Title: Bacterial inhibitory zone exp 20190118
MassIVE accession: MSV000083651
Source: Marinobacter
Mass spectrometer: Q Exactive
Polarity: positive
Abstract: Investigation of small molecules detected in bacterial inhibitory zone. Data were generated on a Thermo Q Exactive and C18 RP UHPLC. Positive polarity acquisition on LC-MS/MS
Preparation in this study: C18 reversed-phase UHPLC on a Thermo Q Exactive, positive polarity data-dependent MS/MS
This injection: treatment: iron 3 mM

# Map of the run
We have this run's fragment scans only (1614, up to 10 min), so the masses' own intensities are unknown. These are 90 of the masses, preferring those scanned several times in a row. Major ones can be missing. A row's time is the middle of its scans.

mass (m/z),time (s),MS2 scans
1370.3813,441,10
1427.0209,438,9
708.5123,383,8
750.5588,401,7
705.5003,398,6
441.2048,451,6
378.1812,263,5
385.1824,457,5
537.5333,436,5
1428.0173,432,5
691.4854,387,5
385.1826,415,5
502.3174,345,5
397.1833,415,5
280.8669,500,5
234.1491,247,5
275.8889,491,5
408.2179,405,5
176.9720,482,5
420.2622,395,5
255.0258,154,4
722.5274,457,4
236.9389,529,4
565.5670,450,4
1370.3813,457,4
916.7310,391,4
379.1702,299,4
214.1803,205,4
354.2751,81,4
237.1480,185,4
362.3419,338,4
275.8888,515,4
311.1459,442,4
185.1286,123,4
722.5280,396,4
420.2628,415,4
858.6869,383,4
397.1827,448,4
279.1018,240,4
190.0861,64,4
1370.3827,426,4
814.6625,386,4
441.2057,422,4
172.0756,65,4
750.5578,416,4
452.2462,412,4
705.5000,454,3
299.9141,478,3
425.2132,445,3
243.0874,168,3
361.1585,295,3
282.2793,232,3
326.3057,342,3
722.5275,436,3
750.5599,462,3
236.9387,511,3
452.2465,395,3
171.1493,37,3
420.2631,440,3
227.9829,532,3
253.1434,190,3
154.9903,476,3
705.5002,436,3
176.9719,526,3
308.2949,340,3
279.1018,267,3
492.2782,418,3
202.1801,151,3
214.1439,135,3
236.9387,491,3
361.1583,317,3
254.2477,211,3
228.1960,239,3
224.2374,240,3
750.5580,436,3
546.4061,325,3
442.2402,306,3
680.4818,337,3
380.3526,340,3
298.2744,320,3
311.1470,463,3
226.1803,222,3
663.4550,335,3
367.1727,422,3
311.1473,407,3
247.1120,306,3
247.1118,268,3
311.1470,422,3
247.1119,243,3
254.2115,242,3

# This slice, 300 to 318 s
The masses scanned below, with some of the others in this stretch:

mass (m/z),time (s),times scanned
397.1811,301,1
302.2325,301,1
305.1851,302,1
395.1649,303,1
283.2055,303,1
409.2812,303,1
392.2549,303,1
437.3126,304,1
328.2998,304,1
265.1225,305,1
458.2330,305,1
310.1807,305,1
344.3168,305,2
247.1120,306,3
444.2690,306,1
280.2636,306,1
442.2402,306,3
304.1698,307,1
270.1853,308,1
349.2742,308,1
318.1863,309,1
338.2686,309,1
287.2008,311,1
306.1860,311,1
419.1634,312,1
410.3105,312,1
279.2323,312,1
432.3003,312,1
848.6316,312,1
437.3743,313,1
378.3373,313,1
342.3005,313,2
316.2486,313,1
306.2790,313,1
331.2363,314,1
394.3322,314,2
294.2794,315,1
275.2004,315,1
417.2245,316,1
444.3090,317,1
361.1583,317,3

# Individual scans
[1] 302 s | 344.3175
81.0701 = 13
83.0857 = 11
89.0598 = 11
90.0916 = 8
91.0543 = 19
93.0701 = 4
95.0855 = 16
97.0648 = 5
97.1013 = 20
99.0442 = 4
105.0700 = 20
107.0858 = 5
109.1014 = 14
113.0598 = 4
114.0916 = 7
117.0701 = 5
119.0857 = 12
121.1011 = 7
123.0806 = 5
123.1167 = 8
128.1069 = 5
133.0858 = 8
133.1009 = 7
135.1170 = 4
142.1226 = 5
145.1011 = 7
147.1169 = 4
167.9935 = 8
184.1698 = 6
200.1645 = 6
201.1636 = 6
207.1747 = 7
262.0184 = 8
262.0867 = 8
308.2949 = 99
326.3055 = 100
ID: Ion C20H42NO3+, likely [M+H]+ of C20H41NO3; structure open.
Peak formulas, by exact mass:
- 326.3055 C20H40NO2+ loss of H2O
- 308.2949 C20H38NO+ loss of 2 H2O
- 200.1645 C11H22NO2+
- 184.1698 C11H22NO+
- 145.1011 C11H13+
- 142.1226 C8H16NO+
- 133.1009 C10H13+
- 128.1069 C7H14NO+
- 123.1167 C9H15+
- 121.1011 C9H13+
- 119.0857 C9H11+
- 117.0701 C9H9+
- 114.0916 C6H12NO+
- 113.0598 C6H9O2+
- 109.1014 C8H13+
- 107.0858 C8H11+
- 105.0700 C8H9+
- 99.0442 C5H7O2+
- 97.1013 C7H13+
- 97.0648 C6H9O+
- 95.0855 C7H11+
- 93.0701 C7H9+
- 91.0543 C7H7+
- 90.0916 C4H12NO+
- 83.0857 C6H11+
- 81.0701 C6H9+

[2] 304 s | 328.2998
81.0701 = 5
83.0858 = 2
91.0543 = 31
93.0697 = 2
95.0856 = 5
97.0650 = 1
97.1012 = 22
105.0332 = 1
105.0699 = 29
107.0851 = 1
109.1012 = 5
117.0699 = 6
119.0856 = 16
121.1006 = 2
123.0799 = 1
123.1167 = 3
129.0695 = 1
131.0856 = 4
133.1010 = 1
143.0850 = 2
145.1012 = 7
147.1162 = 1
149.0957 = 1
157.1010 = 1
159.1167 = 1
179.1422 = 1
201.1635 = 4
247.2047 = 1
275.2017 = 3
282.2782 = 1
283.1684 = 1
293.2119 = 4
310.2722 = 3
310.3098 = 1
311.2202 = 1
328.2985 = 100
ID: Ion formula probably C23H38N+.
Peak formulas, by exact mass:
- 328.2985 precursor
- 201.1635 C15H21+
- 145.1012 C11H13+
- 143.0850 C11H11+
- 131.0856 C10H11+
- 123.1167 C9H15+
- 121.1006 C9H13+
- 119.0856 C9H11+
- 117.0699 C9H9+
- 109.1012 C8H13+
- 105.0699 C8H9+
- 97.1012 C7H13+
- 95.0856 C7H11+
- 93.0697 C7H9+
- 91.0543 C7H7+
- 83.0858 C6H11+
- 81.0701 C6H9+

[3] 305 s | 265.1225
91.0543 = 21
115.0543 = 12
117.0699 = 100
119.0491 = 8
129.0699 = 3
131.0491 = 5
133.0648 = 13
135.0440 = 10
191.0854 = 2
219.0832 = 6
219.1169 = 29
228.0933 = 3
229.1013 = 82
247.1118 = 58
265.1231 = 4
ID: Composition C18H17O2+; not identified further.
Peak formulas, by exact mass:
- 265.1231 precursor
- 247.1118 C18H15O+ loss of H2O
- 229.1013 C18H13+ loss of 2 H2O
- 219.1169 C17H15+ loss of CH2O2
- 135.0440 C8H7O2+
- 133.0648 C9H9O+
- 131.0491 C9H7O+
- 119.0491 C8H7O+
- 117.0699 C9H9+
- 115.0543 C9H7+
- 91.0543 C7H7+

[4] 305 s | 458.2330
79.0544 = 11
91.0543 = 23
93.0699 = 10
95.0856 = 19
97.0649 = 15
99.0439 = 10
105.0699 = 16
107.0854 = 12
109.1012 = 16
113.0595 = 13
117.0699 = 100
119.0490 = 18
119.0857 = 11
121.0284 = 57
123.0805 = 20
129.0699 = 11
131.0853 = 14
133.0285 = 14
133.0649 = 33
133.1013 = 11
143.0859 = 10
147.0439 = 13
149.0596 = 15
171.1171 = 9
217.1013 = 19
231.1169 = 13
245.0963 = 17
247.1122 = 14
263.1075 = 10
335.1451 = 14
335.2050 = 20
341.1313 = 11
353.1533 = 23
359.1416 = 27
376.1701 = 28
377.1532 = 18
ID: Ranked ion formulas (unconfirmed): C29H32NO4+ 0.82. Top candidate: [M+H]+ of C29H31NO4. Assuming C29H32NO4+: peaks explained: 377.1532 C27H21O2+, 376.1701 C27H22NO+, 353.1533 C25H21O2+, 263.1075 C18H15O2+, 247.1122 C18H15O+, 245.0963 C18H13O+, 231.1169 C18H15+, 217.1013 C17H13+, 171.1171 C13H15+, 149.0596 C9H9O2+, 147.0439 C9H7O2+, 143.0859 C11H11+, 133.1013 C10H13+, 133.0649 C9H9O+, 133.0285 C8H5O2+, 131.0853 C10H11+, 129.0699 C10H9+, 121.0284 C7H5O2+, 119.0857 C9H11+, 119.0490 C8H7O+, 117.0699 C9H9+, 113.0595 C6H9O2+, 109.1012 C8H13+, 107.0854 C8H11+, 105.0699 C8H9+, 99.0439 C5H7O2+, 97.0649 C6H9O+, 95.0856 C7H11+, 93.0699 C7H9+, 91.0543 C7H7+, 79.0544 C6H7+.

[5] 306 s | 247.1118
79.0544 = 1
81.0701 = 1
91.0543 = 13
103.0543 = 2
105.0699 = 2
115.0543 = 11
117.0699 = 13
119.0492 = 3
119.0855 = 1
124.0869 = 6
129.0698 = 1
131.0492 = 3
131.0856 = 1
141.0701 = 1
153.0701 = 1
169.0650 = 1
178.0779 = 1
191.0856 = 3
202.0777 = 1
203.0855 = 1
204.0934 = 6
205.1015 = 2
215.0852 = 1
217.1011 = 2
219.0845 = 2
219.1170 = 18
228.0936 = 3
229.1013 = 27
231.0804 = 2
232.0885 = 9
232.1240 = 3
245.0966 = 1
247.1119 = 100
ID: Composition C18H15O+; not identified further.
Peak formulas, by exact mass:
- 247.1119 precursor
- 232.0885 C17H12O+•
- 231.0804 C17H11O+ loss of CH4
- 229.1013 C18H13+ loss of H2O
- 228.0936 C18H12+•
- 219.1170 C17H15+ loss of CO
- 217.1011 C17H13+ loss of CH2O
- 205.1015 C16H13+ loss of C2H2O
- 204.0934 C16H12+•
- 203.0855 C16H11+ loss of C2H4O
- 191.0856 C15H11+ loss of C3H4O
- 131.0492 C9H7O+
- 129.0698 C10H9+
- 119.0492 C8H7O+
- 117.0699 C9H9+
- 115.0543 C9H7+
- 105.0699 C8H9+
- 103.0543 C8H7+
- 91.0543 C7H7+

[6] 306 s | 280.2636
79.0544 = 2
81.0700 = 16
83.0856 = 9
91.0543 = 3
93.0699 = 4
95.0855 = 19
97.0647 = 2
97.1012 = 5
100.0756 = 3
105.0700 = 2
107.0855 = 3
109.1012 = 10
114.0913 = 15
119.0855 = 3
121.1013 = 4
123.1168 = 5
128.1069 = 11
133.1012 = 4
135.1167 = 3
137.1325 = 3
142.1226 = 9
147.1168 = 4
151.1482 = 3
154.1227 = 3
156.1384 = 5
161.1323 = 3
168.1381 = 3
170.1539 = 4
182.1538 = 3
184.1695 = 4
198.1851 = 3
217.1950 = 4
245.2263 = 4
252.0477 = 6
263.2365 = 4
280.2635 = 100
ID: Composition C18H34NO+; not identified further.
Peak formulas, by exact mass:
- 280.2635 precursor
- 263.2365 C18H31O+ loss of NH3
- 245.2263 C18H29+ loss of H2O + NH3
- 217.1950 C16H25+
- 198.1851 C12H24NO+ loss of C6H10
- 184.1695 C11H22NO+ loss of C7H12
- 182.1538 C11H20NO+ loss of C7H14
- 170.1539 C10H20NO+
- 168.1381 C10H18NO+
- 156.1384 C9H18NO+
- 154.1227 C9H16NO+
- 151.1482 C11H19+
- 147.1168 C11H15+
- 142.1226 C8H16NO+
- 137.1325 C10H17+
- 135.1167 C10H15+
- 133.1012 C10H13+
- 128.1069 C7H14NO+
- 123.1168 C9H15+
- 121.1013 C9H13+
- 119.0855 C9H11+
- 114.0913 C6H12NO+
- 109.1012 C8H13+
- 107.0855 C8H11+
- 105.0700 C8H9+
- 100.0756 C5H10NO+
- 97.1012 C7H13+
- 97.0647 C6H9O+
- 95.0855 C7H11+
- 93.0699 C7H9+
- 91.0543 C7H7+
- 83.0856 C6H11+
- 81.0700 C6H9+
- 79.0544 C6H7+

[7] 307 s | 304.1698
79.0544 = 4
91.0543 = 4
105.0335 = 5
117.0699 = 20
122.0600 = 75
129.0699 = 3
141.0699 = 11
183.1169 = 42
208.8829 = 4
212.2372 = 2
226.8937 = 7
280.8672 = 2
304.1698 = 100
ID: Ion C21H22NO+, likely [M+H]+ of C21H21NO; structure open.
Peak formulas, by exact mass:
- 304.1698 precursor
- 183.1169 C14H15+
- 141.0699 C11H9+
- 122.0600 C7H8NO+
- 117.0699 C9H9+
- 105.0335 C7H5O+
- 91.0543 C7H7+
- 79.0544 C6H7+

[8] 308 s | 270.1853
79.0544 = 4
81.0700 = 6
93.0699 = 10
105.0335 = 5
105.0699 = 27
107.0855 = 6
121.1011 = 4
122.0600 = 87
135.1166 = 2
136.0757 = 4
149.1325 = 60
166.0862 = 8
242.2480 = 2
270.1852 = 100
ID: Ion C18H24NO+, likely [M+H]+ of C18H23NO; structure open. Likely class: Benzene and substituted derivatives.
Peak formulas, by exact mass:
- 270.1852 precursor
- 149.1325 C11H17+
- 136.0757 C8H10NO+
- 122.0600 C7H8NO+
- 121.1011 C9H13+
- 107.0855 C8H11+
- 105.0699 C8H9+
- 105.0335 C7H5O+
- 93.0699 C7H9+
- 81.0700 C6H9+
- 79.0544 C6H7+

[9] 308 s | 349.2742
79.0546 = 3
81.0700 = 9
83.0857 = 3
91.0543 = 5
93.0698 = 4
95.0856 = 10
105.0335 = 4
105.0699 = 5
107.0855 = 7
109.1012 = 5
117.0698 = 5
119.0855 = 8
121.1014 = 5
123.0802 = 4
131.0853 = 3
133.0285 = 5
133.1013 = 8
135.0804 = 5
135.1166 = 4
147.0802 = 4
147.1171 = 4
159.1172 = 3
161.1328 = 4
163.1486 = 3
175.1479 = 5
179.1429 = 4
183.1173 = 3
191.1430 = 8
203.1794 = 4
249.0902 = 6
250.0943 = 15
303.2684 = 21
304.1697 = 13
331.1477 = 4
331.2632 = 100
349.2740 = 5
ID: Composition C22H37O3+; not identified further.
Candidates for C22H36O3 [M+H]+, with the chance of each:
- 6% CC=Cc1oc(CCCCCCCCCCCCC(=O)O)c(C)c1C (in silico)
- 6% CCCC=Cc1oc(CCCCCCCCCCC(=O)O)c(C)c1C
- 88% not listed
Peak formulas, by exact mass:
- 349.2740 precursor
- 331.2632 C22H35O2+ loss of H2O
- 303.2684 C21H35O+ loss of CH2O2
- 191.1430 C13H19O+
- 179.1429 C12H19O+
- 175.1479 C13H19+
- 135.1166 C10H15+
- 135.0804 C9H11O+
- 133.1013 C10H13+
- 133.0285 C8H5O2+
- 121.1014 C9H13+
- 119.0855 C9H11+
- 117.0698 C9H9+
- 109.1012 C8H13+
- 107.0855 C8H11+
- 105.0699 C8H9+
- 95.0856 C7H11+
- 93.0698 C7H9+
- 91.0543 C7H7+
- 81.0700 C6H9+

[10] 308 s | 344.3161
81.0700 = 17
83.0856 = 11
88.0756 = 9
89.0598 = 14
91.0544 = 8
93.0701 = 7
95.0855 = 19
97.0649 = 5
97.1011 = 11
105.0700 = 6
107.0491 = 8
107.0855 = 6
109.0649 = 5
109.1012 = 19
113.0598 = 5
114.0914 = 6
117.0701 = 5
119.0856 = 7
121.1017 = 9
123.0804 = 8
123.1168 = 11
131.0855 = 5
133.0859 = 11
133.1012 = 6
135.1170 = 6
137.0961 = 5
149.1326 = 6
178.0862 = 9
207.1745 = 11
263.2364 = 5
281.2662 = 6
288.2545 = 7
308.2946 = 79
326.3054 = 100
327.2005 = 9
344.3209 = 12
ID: Ion C20H42NO3+, likely [M+H]+ of C20H41NO3; structure open.
Peak formulas, by exact mass:
- 326.3054 C20H40NO2+ loss of H2O
- 308.2946 C20H38NO+ loss of 2 H2O
- 263.2364 C18H31O+
- 149.1326 C11H17+
- 137.0961 C9H13O+
- 135.1170 C10H15+
- 133.1012 C10H13+
- 131.0855 C10H11+
- 123.1168 C9H15+
- 121.1017 C9H13+
- 119.0856 C9H11+
- 117.0701 C9H9+
- 114.0914 C6H12NO+
- 113.0598 C6H9O2+
- 109.1012 C8H13+
- 109.0649 C7H9O+
- 107.0855 C8H11+
- 107.0491 C7H7O+
- 105.0700 C8H9+
- 97.1011 C7H13+
- 97.0649 C6H9O+
- 95.0855 C7H11+
- 93.0701 C7H9+
- 91.0544 C7H7+
- 88.0756 C4H10NO+
- 83.0856 C6H11+
- 81.0700 C6H9+

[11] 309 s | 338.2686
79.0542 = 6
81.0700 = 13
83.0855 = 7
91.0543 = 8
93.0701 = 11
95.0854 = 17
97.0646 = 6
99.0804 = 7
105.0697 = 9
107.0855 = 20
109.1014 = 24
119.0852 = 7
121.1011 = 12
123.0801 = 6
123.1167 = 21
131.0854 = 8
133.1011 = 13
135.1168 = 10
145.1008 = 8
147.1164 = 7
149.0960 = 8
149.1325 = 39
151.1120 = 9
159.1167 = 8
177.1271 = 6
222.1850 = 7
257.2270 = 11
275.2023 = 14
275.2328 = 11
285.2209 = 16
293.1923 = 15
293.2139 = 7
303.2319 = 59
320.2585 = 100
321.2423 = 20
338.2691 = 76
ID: Composition C20H36NO3+; not identified further.
Peak formulas, by exact mass:
- 338.2691 precursor
- 321.2423 C20H33O3+ loss of NH3
- 320.2585 C20H34NO2+ loss of H2O
- 303.2319 C20H31O2+ loss of H2O + NH3
- 285.2209 C20H29O+ loss of 2 H2O + NH3
- 257.2270 C19H29+
- 222.1850 C14H24NO+
- 177.1271 C12H17O+
- 159.1167 C12H15+
- 151.1120 C10H15O+
- 149.1325 C11H17+
- 149.0960 C10H13O+
- 147.1164 C11H15+
- 145.1008 C11H13+
- 135.1168 C10H15+
- 133.1011 C10H13+
- 131.0854 C10H11+
- 123.1167 C9H15+
- 121.1011 C9H13+
- 119.0852 C9H11+
- 109.1014 C8H13+
- 107.0855 C8H11+
- 105.0697 C8H9+
- 99.0804 C6H11O+
- 97.0646 C6H9O+
- 95.0854 C7H11+
- 93.0701 C7H9+
- 91.0543 C7H7+
- 83.0855 C6H11+
- 81.0700 C6H9+
- 79.0542 C6H7+

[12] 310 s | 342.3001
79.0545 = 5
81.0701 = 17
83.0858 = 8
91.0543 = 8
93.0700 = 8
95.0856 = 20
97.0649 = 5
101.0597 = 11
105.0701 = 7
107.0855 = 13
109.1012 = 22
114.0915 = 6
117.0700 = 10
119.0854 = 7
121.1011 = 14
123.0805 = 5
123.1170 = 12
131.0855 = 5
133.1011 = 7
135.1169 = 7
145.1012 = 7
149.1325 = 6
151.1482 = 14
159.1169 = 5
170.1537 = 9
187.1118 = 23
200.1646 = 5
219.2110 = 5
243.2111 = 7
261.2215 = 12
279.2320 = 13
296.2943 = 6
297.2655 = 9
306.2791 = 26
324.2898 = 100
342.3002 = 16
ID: Composition C20H40NO3+; not identified further.
Peak formulas, by exact mass:
- 342.3002 precursor
- 324.2898 C20H38NO2+ loss of H2O
- 306.2791 C20H36NO+ loss of 2 H2O
- 296.2943 C19H38NO+ loss of CH2O2
- 279.2320 C18H31O2+
- 261.2215 C18H29O+
- 243.2111 C18H27+
- 200.1646 C11H22NO2+
- 170.1537 C10H20NO+
- 159.1169 C12H15+
- 151.1482 C11H19+
- 149.1325 C11H17+
- 145.1012 C11H13+
- 135.1169 C10H15+
- 133.1011 C10H13+
- 131.0855 C10H11+
- 123.1170 C9H15+
- 121.1011 C9H13+
- 119.0854 C9H11+
- 117.0700 C9H9+
- 114.0915 C6H12NO+
- 109.1012 C8H13+
- 107.0855 C8H11+
- 105.0701 C8H9+
- 101.0597 C5H9O2+
- 97.0649 C6H9O+
- 95.0856 C7H11+
- 93.0700 C7H9+
- 91.0543 C7H7+
- 83.0858 C6H11+
- 81.0701 C6H9+
- 79.0545 C6H7+

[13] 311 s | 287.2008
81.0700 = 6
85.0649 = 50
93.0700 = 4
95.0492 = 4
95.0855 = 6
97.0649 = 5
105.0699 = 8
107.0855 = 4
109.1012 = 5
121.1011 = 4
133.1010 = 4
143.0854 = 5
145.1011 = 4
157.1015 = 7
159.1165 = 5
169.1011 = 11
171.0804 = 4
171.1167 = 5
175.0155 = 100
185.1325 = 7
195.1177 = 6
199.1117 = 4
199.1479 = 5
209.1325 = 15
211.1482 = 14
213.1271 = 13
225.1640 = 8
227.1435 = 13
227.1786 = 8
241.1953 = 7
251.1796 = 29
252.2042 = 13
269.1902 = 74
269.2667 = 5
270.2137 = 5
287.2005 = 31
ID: Composition C19H27O2+; not identified further.
Peak formulas, by exact mass:
- 287.2005 precursor
- 269.1902 C19H25O+ loss of H2O
- 251.1796 C19H23+ loss of 2 H2O
- 241.1953 C18H25+ loss of CH2O2
- 227.1786 C17H23+ loss of C2H4O2
- 227.1435 C16H19O+ loss of C3H8O
- 225.1640 C17H21+ loss of C2H6O2
- 213.1271 C15H17O+ loss of C4H10O
- 211.1482 C16H19+ loss of C3H8O2
- 209.1325 C16H17+
- 199.1479 C15H19+ loss of C4H8O2
- 185.1325 C14H17+
- 171.1167 C13H15+
- 169.1011 C13H13+
- 159.1165 C12H15+
- 157.1015 C12H13+
- 143.0854 C11H11+
- 109.1012 C8H13+
- 105.0699 C8H9+
- 97.0649 C6H9O+
- 95.0855 C7H11+
- 85.0649 C5H9O+
- 81.0700 C6H9+

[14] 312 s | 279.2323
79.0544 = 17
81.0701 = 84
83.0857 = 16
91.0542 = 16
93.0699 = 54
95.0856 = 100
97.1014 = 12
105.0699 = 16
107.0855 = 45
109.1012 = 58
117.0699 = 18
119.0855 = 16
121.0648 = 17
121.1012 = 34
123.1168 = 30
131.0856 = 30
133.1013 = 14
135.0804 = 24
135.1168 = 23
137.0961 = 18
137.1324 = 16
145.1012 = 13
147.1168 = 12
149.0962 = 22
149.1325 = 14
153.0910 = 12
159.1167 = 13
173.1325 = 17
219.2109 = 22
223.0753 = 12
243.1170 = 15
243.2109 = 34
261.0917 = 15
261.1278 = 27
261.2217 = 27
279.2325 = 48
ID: Ion formula probably C18H31O2+. This scan alone may not settle the call.
Peak formulas, by exact mass:
- 279.2325 precursor
- 261.2217 C18H29O+ loss of H2O
- 243.2109 C18H27+ loss of 2 H2O
- 219.2109 C16H27+ loss of C2H4O2
- 153.0910 C9H13O2+
- 149.1325 C11H17+
- 149.0962 C10H13O+
- 147.1168 C11H15+
- 145.1012 C11H13+
- 137.1324 C10H17+
- 137.0961 C9H13O+
- 135.1168 C10H15+
- 135.0804 C9H11O+
- 133.1013 C10H13+
- 131.0856 C10H11+
- 123.1168 C9H15+
- 121.1012 C9H13+
- 121.0648 C8H9O+
- 119.0855 C9H11+
- 117.0699 C9H9+
- 109.1012 C8H13+
- 107.0855 C8H11+
- 105.0699 C8H9+
- 97.1014 C7H13+
- 95.0856 C7H11+
- 93.0699 C7H9+
- 91.0542 C7H7+
- 83.0857 C6H11+
- 81.0701 C6H9+
- 79.0544 C6H7+

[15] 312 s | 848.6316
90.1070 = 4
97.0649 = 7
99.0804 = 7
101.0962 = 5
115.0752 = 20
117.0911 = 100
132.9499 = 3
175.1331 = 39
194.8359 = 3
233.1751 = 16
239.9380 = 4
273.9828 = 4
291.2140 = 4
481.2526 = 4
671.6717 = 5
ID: [M+NH4]+ of C42H86O15, probably CC(O)COC(C)COC(C)COC(C)COC(C)COC(C)COC(C)COC(C)COC(C)COC(C)COC(C)COC(C)COC(C)COC(C)CO. Likely class: Organooxygen compounds.
Candidates for C42H86O15 [M+NH4]+, with the chance of each:
- 77% CC(O)COC(C)COC(C)COC(C)COC(C)COC(C)COC(C)COC(C)COC(C)COC(C)COC(C)COC(C)COC(C)COC(C)CO
- 23% not listed
Peak formulas, by exact mass:
- 233.1751 C12H25O4+
- 175.1331 C9H19O3+
- 117.0911 C6H13O2+
- 115.0752 C6H11O2+
- 101.0962 C6H13O+
- 99.0804 C6H11O+
- 97.0649 C6H9O+

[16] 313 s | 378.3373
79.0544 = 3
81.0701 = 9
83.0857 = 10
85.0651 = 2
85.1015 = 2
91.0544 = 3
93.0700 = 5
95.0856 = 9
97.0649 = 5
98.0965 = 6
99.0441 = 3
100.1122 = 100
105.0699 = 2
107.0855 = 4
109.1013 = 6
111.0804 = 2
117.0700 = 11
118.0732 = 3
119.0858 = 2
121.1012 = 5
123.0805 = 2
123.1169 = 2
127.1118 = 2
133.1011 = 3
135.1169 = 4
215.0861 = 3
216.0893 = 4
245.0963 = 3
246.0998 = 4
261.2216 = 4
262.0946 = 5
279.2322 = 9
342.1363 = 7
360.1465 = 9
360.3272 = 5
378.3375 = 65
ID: Ion C24H44NO2+, likely [M+H]+ of C24H43NO2; structure open.
Peak formulas, by exact mass:
- 378.3375 precursor
- 360.3272 C24H42NO+ loss of H2O
- 279.2322 C18H31O2+ loss of C6H13N
- 135.1169 C10H15+
- 121.1012 C9H13+
- 117.0700 C9H9+
- 109.1013 C8H13+
- 100.1122 C6H14N+
- 98.0965 C6H12N+
- 97.0649 C6H9O+
- 95.0856 C7H11+
- 93.0700 C7H9+
- 83.0857 C6H11+
- 81.0701 C6H9+

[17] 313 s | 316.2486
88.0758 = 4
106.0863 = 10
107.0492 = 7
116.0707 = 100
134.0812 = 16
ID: Composition C17H34NO4+; not identified further.
Peak formulas, by exact mass:
- 134.0812 C5H12NO3+
- 116.0707 C5H10NO2+
- 107.0492 C7H7O+
- 106.0863 C4H12NO2+

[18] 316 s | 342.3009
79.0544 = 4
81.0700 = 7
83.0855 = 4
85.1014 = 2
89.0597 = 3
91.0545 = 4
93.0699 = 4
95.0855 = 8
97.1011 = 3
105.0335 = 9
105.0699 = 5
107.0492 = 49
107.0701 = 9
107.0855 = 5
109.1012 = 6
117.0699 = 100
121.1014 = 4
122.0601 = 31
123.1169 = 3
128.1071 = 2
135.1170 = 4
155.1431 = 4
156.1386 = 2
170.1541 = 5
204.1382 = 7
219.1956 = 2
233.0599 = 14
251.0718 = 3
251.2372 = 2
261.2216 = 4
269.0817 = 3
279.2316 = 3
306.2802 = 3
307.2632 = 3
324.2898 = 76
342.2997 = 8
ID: Ion C20H40NO3+, likely [M+H]+ of C20H39NO3; structure open.
Peak formulas, by exact mass:
- 342.2997 precursor
- 324.2898 C20H38NO2+ loss of H2O
- 170.1541 C10H20NO+
- 122.0601 C7H8NO+
- 121.1014 C9H13+
- 117.0699 C9H9+
- 109.1012 C8H13+
- 107.0855 C8H11+
- 107.0701 C4H11O3+
- 107.0492 C7H7O+
- 105.0699 C8H9+
- 105.0335 C7H5O+
- 95.0855 C7H11+
- 81.0700 C6H9+
- 79.0544 C6H7+

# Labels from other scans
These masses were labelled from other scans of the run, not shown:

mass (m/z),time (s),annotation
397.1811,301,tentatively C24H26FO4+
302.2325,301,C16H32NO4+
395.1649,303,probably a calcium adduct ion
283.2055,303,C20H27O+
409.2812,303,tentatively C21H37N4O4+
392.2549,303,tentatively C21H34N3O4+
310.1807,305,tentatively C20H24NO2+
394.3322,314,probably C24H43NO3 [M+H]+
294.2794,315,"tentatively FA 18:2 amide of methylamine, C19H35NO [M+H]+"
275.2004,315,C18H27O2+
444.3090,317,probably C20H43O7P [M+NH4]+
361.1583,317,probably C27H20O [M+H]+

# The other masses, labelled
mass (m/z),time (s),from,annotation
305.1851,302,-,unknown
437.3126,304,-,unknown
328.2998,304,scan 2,tentatively C23H38N+
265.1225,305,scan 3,C18H17O2+
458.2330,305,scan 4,unknown
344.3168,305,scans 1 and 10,probably C20H41NO3 [M+H]+
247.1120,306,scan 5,C18H15O+
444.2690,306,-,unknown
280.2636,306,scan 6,C18H34NO+
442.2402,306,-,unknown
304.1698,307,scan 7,probably C21H21NO [M+H]+
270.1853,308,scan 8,probably C18H23NO [M+H]+
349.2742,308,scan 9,C22H37O3+
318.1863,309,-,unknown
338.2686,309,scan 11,C20H36NO3+
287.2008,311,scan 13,C19H27O2+
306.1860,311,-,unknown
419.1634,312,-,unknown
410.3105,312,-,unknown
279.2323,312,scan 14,tentatively C18H31O2+
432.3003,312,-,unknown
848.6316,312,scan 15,"likely CC(O)COC(C)COC(C)COC(C)COC(C)COC(C)COC(C)COC(C)COC(C)COC(C)COC(C)COC(C)COC(C)COC(C)CO, C42H86O15 [M+NH4]+, usually a lab contaminant"
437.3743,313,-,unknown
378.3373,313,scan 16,probably C24H43NO2 [M+H]+
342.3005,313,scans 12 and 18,probably C20H39NO3 [M+H]+
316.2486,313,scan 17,C17H34NO4+
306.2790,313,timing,probably [M+H-2H2O]+ of the molecule that gives 342.3005 (C20H39NO3)
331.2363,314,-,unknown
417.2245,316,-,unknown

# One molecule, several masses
- At 313 s, 2 masses probably come from one molecule, C20H39NO3: 342.3005 [M+H]+ and 306.2790 [M+H-2H2O]+.